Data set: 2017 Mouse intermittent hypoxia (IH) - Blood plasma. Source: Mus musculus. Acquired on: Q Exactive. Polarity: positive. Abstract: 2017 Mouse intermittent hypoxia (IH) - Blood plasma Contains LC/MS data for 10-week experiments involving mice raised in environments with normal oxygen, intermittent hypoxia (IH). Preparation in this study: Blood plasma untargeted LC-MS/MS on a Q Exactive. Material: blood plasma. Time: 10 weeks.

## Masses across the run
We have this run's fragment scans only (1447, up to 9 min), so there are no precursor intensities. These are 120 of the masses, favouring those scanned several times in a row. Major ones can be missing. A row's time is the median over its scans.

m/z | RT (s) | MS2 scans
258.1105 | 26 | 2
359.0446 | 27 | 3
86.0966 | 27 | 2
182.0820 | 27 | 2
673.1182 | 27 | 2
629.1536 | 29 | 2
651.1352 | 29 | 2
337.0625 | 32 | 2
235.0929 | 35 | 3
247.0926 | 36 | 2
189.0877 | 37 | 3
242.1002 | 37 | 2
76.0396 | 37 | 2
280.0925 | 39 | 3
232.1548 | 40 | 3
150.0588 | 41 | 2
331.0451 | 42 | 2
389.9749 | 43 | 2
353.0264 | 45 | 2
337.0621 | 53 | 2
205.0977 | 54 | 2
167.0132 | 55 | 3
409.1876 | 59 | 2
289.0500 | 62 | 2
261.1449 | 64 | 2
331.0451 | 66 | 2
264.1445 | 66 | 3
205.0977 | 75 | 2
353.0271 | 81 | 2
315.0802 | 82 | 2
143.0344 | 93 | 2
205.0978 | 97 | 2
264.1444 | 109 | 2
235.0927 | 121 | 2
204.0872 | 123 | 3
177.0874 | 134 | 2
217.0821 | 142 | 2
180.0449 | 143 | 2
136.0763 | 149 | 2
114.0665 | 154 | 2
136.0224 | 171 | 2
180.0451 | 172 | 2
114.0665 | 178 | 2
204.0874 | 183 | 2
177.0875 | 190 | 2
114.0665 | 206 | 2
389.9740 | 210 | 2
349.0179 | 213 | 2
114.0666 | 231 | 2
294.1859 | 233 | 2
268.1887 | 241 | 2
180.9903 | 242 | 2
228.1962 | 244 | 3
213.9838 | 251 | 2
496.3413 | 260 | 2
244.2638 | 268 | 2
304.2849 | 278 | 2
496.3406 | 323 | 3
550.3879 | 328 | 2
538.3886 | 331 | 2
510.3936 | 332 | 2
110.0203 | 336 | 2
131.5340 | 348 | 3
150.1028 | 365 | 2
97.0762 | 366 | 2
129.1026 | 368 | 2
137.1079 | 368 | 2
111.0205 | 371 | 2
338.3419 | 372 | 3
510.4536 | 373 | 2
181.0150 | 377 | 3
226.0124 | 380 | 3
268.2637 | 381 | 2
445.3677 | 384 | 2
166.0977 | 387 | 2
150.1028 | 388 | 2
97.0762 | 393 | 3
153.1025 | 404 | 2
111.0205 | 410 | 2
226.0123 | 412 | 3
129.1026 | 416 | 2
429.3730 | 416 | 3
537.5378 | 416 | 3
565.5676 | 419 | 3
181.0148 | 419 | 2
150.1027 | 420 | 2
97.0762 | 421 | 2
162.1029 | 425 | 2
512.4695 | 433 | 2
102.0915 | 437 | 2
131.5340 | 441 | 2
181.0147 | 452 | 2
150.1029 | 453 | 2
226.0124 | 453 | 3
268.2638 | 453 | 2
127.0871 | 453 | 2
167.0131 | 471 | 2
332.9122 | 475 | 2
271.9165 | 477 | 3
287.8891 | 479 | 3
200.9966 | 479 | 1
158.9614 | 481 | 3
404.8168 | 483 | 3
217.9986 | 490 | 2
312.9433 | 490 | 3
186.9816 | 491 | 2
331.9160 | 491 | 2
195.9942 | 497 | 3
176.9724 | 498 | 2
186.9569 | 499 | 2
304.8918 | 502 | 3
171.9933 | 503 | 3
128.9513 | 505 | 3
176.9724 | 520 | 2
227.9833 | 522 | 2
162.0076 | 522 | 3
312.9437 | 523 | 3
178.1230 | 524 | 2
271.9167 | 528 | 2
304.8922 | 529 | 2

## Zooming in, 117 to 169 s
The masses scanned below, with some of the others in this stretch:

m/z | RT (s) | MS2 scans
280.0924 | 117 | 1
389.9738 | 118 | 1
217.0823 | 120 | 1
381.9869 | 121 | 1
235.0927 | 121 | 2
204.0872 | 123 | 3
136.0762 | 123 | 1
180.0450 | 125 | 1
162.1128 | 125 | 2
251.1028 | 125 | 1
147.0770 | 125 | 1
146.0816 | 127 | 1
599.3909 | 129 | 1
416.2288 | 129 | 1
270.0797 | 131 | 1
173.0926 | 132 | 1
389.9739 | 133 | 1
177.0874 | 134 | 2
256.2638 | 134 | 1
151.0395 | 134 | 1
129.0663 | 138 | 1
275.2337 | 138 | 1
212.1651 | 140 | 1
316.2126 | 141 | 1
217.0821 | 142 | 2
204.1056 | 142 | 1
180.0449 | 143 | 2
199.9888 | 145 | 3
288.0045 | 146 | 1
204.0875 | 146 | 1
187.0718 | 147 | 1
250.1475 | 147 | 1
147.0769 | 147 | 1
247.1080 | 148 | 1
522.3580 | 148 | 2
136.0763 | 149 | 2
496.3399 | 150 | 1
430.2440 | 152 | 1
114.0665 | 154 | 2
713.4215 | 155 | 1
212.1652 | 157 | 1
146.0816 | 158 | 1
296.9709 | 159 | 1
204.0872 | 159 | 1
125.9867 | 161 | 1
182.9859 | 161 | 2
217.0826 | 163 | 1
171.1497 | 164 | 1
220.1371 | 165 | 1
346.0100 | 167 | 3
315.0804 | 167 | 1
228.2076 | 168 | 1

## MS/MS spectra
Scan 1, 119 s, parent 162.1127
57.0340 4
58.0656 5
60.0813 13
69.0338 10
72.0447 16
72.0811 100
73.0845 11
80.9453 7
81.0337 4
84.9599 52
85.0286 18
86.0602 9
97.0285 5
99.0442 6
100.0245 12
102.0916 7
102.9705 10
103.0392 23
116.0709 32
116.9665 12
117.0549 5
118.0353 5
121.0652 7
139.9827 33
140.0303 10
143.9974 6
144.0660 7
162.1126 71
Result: Ion formula C7H16NO3+; adduct and structure open. (p = 1.00).
Peaks: 57.0340: C3H5O+; 58.0656: C3H8N+; 60.0813: C3H10N+; 69.0338: C4H5O+; 72.0447: C3H6NO+ loss of C4H10O2; 72.0811: C4H10N+ loss of C3H6O3; 81.0337: C5H5O+; 85.0286: C4H5O2+; 86.0602: C4H8NO+ loss of C3H8O2; 99.0442: C5H7O2+; 102.0916: C5H12NO+ loss of C2H4O2; 103.0392: C4H7O3+ loss of C3H9N; 116.0709: C5H10NO2+ loss of C2H6O; 117.0549: C5H9O3+ loss of C2H7N; 162.1126: C7H16NO3+ precursor

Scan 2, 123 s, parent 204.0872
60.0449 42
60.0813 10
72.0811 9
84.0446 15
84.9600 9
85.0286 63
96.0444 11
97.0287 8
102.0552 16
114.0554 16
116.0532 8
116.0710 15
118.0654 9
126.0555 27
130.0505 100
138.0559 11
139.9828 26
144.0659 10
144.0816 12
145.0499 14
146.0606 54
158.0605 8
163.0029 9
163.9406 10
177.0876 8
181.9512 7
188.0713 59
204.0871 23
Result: Ion formula C8H14NO5+; adduct and structure open. (p = 0.97).
Peaks: 60.0449: C2H6NO+; 60.0813: C3H10N+; 72.0811: C4H10N+; 84.0446: C4H6NO+; 85.0286: C4H5O2+; 96.0444: C5H6NO+; 97.0287: C5H5O2+; 102.0552: C4H8NO2+; 114.0554: C5H8NO2+ loss of C3H6O3; 116.0710: C5H10NO2+ loss of C3H4O3; 126.0555: C6H8NO2+ loss of C2H6O3; 130.0505: C5H8NO3+ loss of C3H6O2; 138.0559: C7H8NO2+; 144.0659: C6H10NO3+ loss of C2H4O2; 145.0499: C6H9O4+ loss of C2H5NO; 204.0871: C8H14NO5+ precursor
Candidates for C8H15NO6 [M+H-H2O]+, with the chance of each: N-Acetyl-glucopyranosylamine, CC(=O)NC1OC(CO)C(O)C(O)C1O, p=11%; something else, p=89%

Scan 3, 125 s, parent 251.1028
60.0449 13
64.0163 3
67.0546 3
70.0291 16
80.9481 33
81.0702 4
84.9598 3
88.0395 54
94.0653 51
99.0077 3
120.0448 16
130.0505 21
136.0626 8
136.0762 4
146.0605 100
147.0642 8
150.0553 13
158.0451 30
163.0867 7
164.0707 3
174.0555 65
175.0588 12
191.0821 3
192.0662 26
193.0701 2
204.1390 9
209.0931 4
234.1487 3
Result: C12H14N2O4, [M+H]+, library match (level 2). SMILES CC(=O)NC(CC(=O)c1ccccc1N)C(=O)O.
Peaks: 60.0449: C2H6NO+; 67.0546: C5H7+; 70.0291: C3H4NO+; 81.0702: C6H9+; 88.0395: C3H6NO2+; 94.0653: C6H8N+ (piece *c1ccccc1N); 99.0077: C4H3O3+; 120.0448: C7H6NO+ (piece *C(=O)c1ccccc1N); 130.0505: C5H8NO3+ (piece *CC(NC(C)=O)C(=O)O); 136.0762: C8H10NO+ (piece *CC(=O)c1ccccc1N); 146.0605: C9H8NO+; 150.0553: C8H8NO2+; 158.0451: C6H8NO4+ (piece *C(=O)CC(NC(C)=O)C(=O)O); 163.0867: C9H11N2O+ loss of C3H4O3; 164.0707: C9H10NO2+ loss of C3H5NO2; 174.0555: C10H8NO2+ loss of C2H7NO2; 191.0821: C10H11N2O2+ loss of C2H4O2; 192.0662: C10H10NO3+ (piece *C(CC(=O)c1ccccc1N)C(=O)O); 209.0931: C10H13N2O3+ loss of C2H2O

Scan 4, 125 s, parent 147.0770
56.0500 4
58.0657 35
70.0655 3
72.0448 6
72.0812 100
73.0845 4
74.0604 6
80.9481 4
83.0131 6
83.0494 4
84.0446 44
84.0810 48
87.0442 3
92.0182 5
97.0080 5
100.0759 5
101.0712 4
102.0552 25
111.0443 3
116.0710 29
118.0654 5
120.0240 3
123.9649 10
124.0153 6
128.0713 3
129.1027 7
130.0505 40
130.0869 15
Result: Likely formula C5H10N2O3 ([M+H]+, ion C5H11N2O3+). (p = 0.70).
Peaks: 58.0657: C3H8N+ loss of C2H3NO3; 72.0448: C3H6NO+ loss of C2H5NO2; 72.0812: C4H10N+ loss of CHNO3; 74.0604: C3H8NO+ loss of C2H3NO2; 83.0131: C4H3O2+; 84.0446: C4H6NO+ loss of CH5NO2; 101.0712: C4H9N2O+ loss of CH2O2; 102.0552: C4H8NO2+ loss of CH3NO; 130.0505: C5H8NO3+ loss of NH3
Candidates for C5H10N2O3 [M+H]+, with the chance of each: Glutamine, NC(=O)CCC(N)C(=O)O, p=17%; something else, p=83%

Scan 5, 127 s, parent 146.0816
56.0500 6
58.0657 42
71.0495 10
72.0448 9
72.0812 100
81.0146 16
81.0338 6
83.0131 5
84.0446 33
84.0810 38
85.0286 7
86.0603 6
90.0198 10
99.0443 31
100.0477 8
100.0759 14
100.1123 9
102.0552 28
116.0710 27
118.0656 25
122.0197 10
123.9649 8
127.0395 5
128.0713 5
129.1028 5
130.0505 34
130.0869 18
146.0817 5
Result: Likely formula C6H11NO3 ([M+H]+, ion C6H12NO3+). (p = 0.89).
Peaks: 56.0500: C3H6N+ loss of C3H6O3; 58.0657: C3H8N+ loss of C3H4O3; 71.0495: C4H7O+ loss of C2H5NO2; 72.0448: C3H6NO+ loss of C3H6O2; 72.0812: C4H10N+ loss of C2H2O3; 81.0338: C5H5O+; 83.0131: C4H3O2+; 84.0446: C4H6NO+ loss of C2H6O2; 84.0810: C5H10N+ loss of CH2O3; 85.0286: C4H5O2+ loss of C2H7NO; 86.0603: C4H8NO+ loss of C2H4O2; 90.0198: C2H4NO3+ loss of C4H8; 99.0443: C5H7O2+ loss of CH5NO; 100.0759: C5H10NO+ loss of CH2O2; 102.0552: C4H8NO2+ loss of C2H4O; 116.0710: C5H10NO2+ loss of CH2O; 128.0713: C6H10NO2+ loss of H2O; 130.0505: C5H8NO3+ loss of CH4; 146.0817: C6H12NO3+ precursor

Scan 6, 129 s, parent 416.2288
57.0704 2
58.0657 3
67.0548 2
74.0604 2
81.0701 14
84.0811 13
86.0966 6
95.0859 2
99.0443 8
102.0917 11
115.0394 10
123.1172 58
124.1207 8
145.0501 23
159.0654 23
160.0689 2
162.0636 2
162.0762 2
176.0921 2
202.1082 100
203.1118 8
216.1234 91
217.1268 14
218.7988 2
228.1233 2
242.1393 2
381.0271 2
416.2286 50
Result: Likely formula C20H33NO8 ([M+H]+, ion C20H34NO8+). (p = 0.95).
Peaks: 81.0701: C6H9+; 84.0811: C5H10N+; 86.0966: C5H12N+; 99.0443: C5H7O2+; 102.0917: C5H12NO+; 115.0394: C5H7O3+; 123.1172: C9H15+; 145.0501: C6H9O4+; 159.0654: C7H11O4+; 202.1082: C9H16NO4+; 216.1234: C10H18NO4+; 416.2286: C20H34NO8+ precursor

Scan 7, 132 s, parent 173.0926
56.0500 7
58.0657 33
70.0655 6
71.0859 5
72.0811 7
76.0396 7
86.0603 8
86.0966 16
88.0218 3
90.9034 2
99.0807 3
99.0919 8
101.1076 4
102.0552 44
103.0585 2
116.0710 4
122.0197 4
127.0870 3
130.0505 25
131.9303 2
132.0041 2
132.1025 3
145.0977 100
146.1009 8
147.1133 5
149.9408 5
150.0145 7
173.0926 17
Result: Best ion formula, uncertain: C7H13N2O3+. (p = 0.71). Likely class: Carboxylic acids and derivatives.
Peaks: 56.0500: C3H6N+; 58.0657: C3H8N+; 70.0655: C4H8N+; 71.0859: C5H11+; 72.0811: C4H10N+; 76.0396: C2H6NO2+ loss of C5H7NO; 86.0603: C4H8NO+ loss of C3H5NO2; 86.0966: C5H12N+ loss of C2HNO3; 99.0919: C5H11N2+ loss of C2H2O3; 102.0552: C4H8NO2+ loss of C3H5NO; 130.0505: C5H8NO3+ loss of C2H5N; 145.0977: C6H13N2O2+ loss of CO; 173.0926: C7H13N2O3+ precursor

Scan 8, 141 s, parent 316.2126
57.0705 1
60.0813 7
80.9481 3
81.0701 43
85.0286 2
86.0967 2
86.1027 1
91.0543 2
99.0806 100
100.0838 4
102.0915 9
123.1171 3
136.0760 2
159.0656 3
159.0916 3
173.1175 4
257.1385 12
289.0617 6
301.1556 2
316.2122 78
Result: Ion formula C16H30NO5+; adduct and structure open. (p = 0.99).
Peaks: 60.0813: C3H10N+; 81.0701: C6H9+; 99.0806: C6H11O+; 102.0915: C5H12NO+; 257.1385: C13H21O5+ loss of C3H9N; 316.2122: C16H30NO5+ precursor

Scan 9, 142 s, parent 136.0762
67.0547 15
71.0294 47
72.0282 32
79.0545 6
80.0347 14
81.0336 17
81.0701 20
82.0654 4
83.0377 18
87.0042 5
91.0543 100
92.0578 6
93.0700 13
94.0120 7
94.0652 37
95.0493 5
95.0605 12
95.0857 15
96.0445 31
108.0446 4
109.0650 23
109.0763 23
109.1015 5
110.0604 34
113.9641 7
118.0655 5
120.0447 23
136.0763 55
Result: Ion formula C8H10NO+; adduct and structure open. (p = 0.94).
Peaks: 67.0547: C5H7+ loss of C3H3NO; 79.0545: C6H7+ loss of C2H3NO; 81.0336: C5H5O+ loss of C3H5N; 81.0701: C6H9+ loss of C2HNO; 91.0543: C7H7+ loss of CH3NO; 93.0700: C7H9+ loss of HNCO; 94.0652: C6H8N+ loss of C2H2O; 95.0493: C6H7O+ loss of C2H3N; 96.0445: C5H6NO+ loss of C3H4; 108.0446: C6H6NO+ loss of C2H4; 109.0650: C7H9O+ loss of HCN; 110.0604: C6H8NO+ loss of C2H2; 118.0655: C8H8N+ loss of H2O; 120.0447: C7H6NO+ loss of CH4; 136.0763: C8H10NO+ precursor

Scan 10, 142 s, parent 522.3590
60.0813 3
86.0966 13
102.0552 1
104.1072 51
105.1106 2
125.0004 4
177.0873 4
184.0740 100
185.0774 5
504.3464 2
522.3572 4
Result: LPC 18:1, C26H52NO7P, [M+H]+; lysophosphatidylcholine by its class-specific fragments.
Peaks: 86.0966: C5H12N+; 104.1072: C5H14NO+; 125.0004: C2H6O4P+; 184.0740: C5H15NO4P+; 522.3572: C26H53NO7P+ precursor

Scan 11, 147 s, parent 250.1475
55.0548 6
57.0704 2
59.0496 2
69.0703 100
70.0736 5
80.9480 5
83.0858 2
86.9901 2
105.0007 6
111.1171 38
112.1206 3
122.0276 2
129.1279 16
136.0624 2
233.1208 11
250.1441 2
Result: Ion formula C11H24NO3S+; adduct and structure open. (p = 1.00). Likely class: Carboxylic acids and derivatives.
Peaks: 55.0548: C4H7+; 69.0703: C5H9+; 105.0007: C3H5O2S+; 111.1171: C8H15+; 129.1279: C8H17O+; 233.1208: C11H21O3S+ loss of NH3

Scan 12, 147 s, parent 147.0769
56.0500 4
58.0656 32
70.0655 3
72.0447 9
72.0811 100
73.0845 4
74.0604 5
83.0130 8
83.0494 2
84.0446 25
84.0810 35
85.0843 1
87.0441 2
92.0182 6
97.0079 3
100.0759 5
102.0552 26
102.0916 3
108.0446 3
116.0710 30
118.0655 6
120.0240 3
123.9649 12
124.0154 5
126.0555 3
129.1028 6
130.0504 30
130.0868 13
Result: Likely formula C5H10N2O3 ([M+H]+, ion C5H11N2O3+). (p = 0.71).
Peaks: 56.0500: C3H6N+ loss of C2H5NO3; 58.0656: C3H8N+ loss of C2H3NO3; 72.0447: C3H6NO+ loss of C2H5NO2; 72.0811: C4H10N+ loss of CHNO3; 74.0604: C3H8NO+ loss of C2H3NO2; 83.0130: C4H3O2+; 84.0446: C4H6NO+ loss of CH5NO2; 102.0552: C4H8NO2+ loss of CH3NO; 130.0504: C5H8NO3+ loss of NH3

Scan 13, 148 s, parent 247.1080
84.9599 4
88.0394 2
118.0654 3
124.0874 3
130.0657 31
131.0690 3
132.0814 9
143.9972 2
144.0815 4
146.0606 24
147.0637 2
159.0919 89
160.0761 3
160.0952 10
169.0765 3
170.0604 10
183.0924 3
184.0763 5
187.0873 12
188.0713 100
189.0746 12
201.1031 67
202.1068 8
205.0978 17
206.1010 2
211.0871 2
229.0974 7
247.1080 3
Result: Neutral formula C13H14N2O3 ([M+H]+); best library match N-Acetyltryptophan, SMILES CC(=O)NC(Cc1c[nH]c2ccccc12)C(=O)O. Class: Organic acids and derivatives > Carboxylic acids and derivatives.
Peaks: 88.0394: C3H6NO2+; 118.0654: C8H8N+ (piece *c1c[nH]c2ccccc12); 130.0657: C9H8N+ indolylmethyl (quinolinium); 132.0814: C9H10N+ (piece *Cc1c[nH]c2ccccc12); 144.0815: C10H10N+; 146.0606: C9H8NO+; 159.0919: C10H11N2+ tryptophan immonium; 160.0761: C10H10NO+ loss of C3H5NO2; 169.0765: C11H9N2+ loss of C2H6O3; 170.0604: C11H8NO+ loss of C2H7NO2; 183.0924: C12H11N2+ loss of CH2O2 + H2O; 184.0763: C12H10NO+ loss of CH5NO2; 187.0873: C11H11N2O+ loss of C2H4O2; 188.0713: C11H10NO2+ (piece *C(Cc1c[nH]c2ccccc12)C(=O)O); 201.1031: C12H13N2O+ loss of CH2O2; 205.0978: C11H13N2O2+ loss of C2H2O; 211.0871: C13H11N2O+ loss of 2 H2O; 229.0974: C13H13N2O2+ loss of H2O; 247.1080: C13H15N2O3+ precursor

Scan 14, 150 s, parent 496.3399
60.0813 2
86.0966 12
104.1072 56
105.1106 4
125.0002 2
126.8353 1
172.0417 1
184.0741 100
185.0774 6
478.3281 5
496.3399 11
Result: Fragments are those of a lysophosphatidylcholine. Mass fits LPC 16:0, C24H50NO7P, as [M+H]+.
Peaks: 86.0966: C5H12N+; 104.1072: C5H14NO+; 184.0741: C5H15NO4P+; 478.3281: C24H49NO6P+ loss of H2O; 496.3399: C24H51NO7P+ precursor

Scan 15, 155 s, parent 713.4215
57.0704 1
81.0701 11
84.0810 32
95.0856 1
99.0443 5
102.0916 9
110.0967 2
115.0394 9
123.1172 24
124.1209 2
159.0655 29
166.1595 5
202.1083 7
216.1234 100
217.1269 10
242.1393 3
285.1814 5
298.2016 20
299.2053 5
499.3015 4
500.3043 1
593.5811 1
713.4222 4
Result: Best ion formula, uncertain: C36H61N2O12+. (p = 0.67).
Peaks: 81.0701: C6H9+; 84.0810: C5H10N+; 99.0443: C5H7O2+; 102.0916: C5H12NO+; 115.0394: C5H7O3+; 123.1172: C9H15+; 159.0655: C7H11O4+; 166.1595: C11H20N+; 202.1083: C9H16NO4+; 216.1234: C10H18NO4+; 285.1814: C14H25N2O4+; 298.2016: C16H28NO4+; 499.3015: C25H43N2O8+; 713.4222: C36H61N2O12+ precursor

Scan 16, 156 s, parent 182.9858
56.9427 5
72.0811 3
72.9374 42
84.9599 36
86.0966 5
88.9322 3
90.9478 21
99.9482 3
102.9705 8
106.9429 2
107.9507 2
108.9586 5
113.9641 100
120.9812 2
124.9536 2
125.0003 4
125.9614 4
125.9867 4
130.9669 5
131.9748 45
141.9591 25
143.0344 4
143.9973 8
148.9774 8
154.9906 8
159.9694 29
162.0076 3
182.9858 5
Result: Likely inorganic or metal-containing ion. (p = 0.80)

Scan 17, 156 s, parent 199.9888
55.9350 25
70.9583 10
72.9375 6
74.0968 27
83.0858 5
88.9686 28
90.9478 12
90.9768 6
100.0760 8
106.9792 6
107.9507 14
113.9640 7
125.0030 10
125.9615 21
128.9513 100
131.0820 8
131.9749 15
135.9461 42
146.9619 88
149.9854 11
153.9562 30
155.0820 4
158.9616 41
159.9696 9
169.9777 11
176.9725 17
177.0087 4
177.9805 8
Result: Likely inorganic or metal-containing ion. (p = 0.80)

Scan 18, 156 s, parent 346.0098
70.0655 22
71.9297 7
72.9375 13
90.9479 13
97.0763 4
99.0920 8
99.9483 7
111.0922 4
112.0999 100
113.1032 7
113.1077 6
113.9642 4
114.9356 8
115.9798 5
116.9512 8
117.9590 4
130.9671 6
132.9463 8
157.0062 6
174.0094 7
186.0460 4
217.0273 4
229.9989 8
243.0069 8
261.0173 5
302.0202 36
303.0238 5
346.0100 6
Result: Probably not a sample metabolite as such: iron adduct ion, FeC10H14N2O8+. (p = 0.67)

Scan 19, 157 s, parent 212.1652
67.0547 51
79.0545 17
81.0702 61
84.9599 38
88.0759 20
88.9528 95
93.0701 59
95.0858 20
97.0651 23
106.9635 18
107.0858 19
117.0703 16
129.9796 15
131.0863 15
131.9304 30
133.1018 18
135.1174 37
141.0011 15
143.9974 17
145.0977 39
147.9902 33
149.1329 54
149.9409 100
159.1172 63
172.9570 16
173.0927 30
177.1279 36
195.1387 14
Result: Best ion formula, uncertain: C12H22NO2+. This spectrum alone may not be enough to confirm it. (p = 0.82).
Peaks: 67.0547: C5H7+; 79.0545: C6H7+; 81.0702: C6H9+; 93.0701: C7H9+; 95.0858: C7H11+; 97.0651: C6H9O+; 107.0858: C8H11+; 117.0703: C9H9+; 131.0863: C10H11+; 133.1018: C10H13+; 135.1174: C10H15+ loss of C2H7NO2; 149.1329: C11H17+ loss of CH5NO2; 159.1172: C12H15+ loss of 2 H2O + NH3; 177.1279: C12H17O+ loss of H2O + NH3; 195.1387: C12H19O2+ loss of NH3

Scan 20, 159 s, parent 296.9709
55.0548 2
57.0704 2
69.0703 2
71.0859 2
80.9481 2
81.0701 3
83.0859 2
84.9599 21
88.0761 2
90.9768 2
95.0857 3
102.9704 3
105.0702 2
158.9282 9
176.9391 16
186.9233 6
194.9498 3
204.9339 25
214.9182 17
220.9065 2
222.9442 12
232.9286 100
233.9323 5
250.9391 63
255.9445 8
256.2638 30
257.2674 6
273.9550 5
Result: Likely inorganic or metal-containing ion. (p = 0.80)

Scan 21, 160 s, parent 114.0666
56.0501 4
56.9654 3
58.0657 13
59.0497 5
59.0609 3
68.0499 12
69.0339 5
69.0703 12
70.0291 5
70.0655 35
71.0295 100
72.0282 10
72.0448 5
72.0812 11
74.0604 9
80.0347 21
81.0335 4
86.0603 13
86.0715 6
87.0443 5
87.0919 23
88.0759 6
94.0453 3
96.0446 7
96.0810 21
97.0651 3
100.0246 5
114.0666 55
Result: Best ion formula, uncertain: C4H8N3O+. This spectrum alone may not be enough to confirm it.

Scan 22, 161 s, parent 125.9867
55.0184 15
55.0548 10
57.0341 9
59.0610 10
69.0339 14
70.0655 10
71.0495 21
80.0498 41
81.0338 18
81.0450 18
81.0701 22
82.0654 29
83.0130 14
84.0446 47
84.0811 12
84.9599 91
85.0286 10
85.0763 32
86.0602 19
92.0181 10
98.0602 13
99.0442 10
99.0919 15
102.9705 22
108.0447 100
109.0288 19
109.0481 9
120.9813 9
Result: No confident formula. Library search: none.

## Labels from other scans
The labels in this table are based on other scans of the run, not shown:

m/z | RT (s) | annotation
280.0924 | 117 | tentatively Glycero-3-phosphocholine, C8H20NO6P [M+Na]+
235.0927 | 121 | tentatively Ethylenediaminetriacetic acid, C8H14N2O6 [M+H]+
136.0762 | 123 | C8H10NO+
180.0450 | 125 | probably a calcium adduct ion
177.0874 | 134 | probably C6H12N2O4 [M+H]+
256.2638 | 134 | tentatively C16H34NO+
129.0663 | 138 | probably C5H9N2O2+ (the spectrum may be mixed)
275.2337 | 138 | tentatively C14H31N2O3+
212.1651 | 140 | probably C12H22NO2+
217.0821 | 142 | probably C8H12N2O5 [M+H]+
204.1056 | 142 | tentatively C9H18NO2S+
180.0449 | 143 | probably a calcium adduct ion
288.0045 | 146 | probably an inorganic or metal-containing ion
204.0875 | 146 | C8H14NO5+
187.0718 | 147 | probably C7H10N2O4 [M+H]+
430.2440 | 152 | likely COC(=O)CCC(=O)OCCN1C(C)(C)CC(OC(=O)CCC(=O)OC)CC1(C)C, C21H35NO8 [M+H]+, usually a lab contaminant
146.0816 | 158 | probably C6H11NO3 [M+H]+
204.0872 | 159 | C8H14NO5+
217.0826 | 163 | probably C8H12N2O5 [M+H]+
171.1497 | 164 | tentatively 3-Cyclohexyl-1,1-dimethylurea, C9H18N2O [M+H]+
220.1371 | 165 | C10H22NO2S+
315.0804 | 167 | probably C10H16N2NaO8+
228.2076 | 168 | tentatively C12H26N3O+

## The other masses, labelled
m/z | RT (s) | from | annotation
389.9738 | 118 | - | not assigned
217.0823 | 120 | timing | probably [M+H-H2O]+ of the molecule that gives 235.0927 (tentatively Ethylenediaminetriacetic acid)
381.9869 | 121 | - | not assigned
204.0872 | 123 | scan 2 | C8H14NO5+
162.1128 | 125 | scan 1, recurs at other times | C7H16NO3+ (perhaps background, or a peak's tail)
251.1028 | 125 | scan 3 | putatively CC(=O)NC(CC(=O)c1ccccc1N)C(=O)O, C12H14N2O4 [M+H]+
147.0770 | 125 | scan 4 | probably C5H10N2O3 [M+H]+
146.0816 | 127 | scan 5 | probably C6H11NO3 [M+H]+
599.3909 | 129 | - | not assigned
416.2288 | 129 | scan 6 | probably C20H33NO8 [M+H]+
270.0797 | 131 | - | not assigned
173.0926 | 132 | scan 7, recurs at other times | tentatively C7H13N2O3+ (perhaps background, or a peak's tail)
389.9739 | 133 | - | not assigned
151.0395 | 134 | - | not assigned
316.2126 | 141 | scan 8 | C16H30NO5+
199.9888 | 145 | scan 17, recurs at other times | probably an inorganic or metal-containing ion (perhaps background, or a peak's tail)
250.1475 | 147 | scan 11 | C11H24NO3S+
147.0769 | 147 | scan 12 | probably C5H10N2O3 [M+H]+
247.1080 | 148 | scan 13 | putatively N-Acetyltryptophan, C13H14N2O3 [M+H]+
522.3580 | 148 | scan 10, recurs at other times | LPC 18:1, C26H52NO7P [M+H]+ (perhaps background, or a peak's tail)
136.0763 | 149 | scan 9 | C8H10NO+
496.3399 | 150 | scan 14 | LPC 16:0, C24H50NO7P [M+H]+
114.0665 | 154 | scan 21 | tentatively C4H8N3O+
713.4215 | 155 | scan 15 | tentatively C36H61N2O12+
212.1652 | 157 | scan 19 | tentatively C12H22NO2+
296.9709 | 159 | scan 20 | probably an inorganic or metal-containing ion
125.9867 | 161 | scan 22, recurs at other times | not assigned (perhaps background, or a peak's tail)
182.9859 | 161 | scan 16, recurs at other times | probably an inorganic or metal-containing ion (perhaps background, or a peak's tail)
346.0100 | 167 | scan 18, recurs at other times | probably an iron adduct ion (perhaps background, or a peak's tail)

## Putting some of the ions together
- At 121 s, 2 masses probably come from one molecule, tentatively Ethylenediaminetriacetic acid (C8H14N2O6): 235.0927 [M+H]+ and 217.0823 [M+H-H2O]+.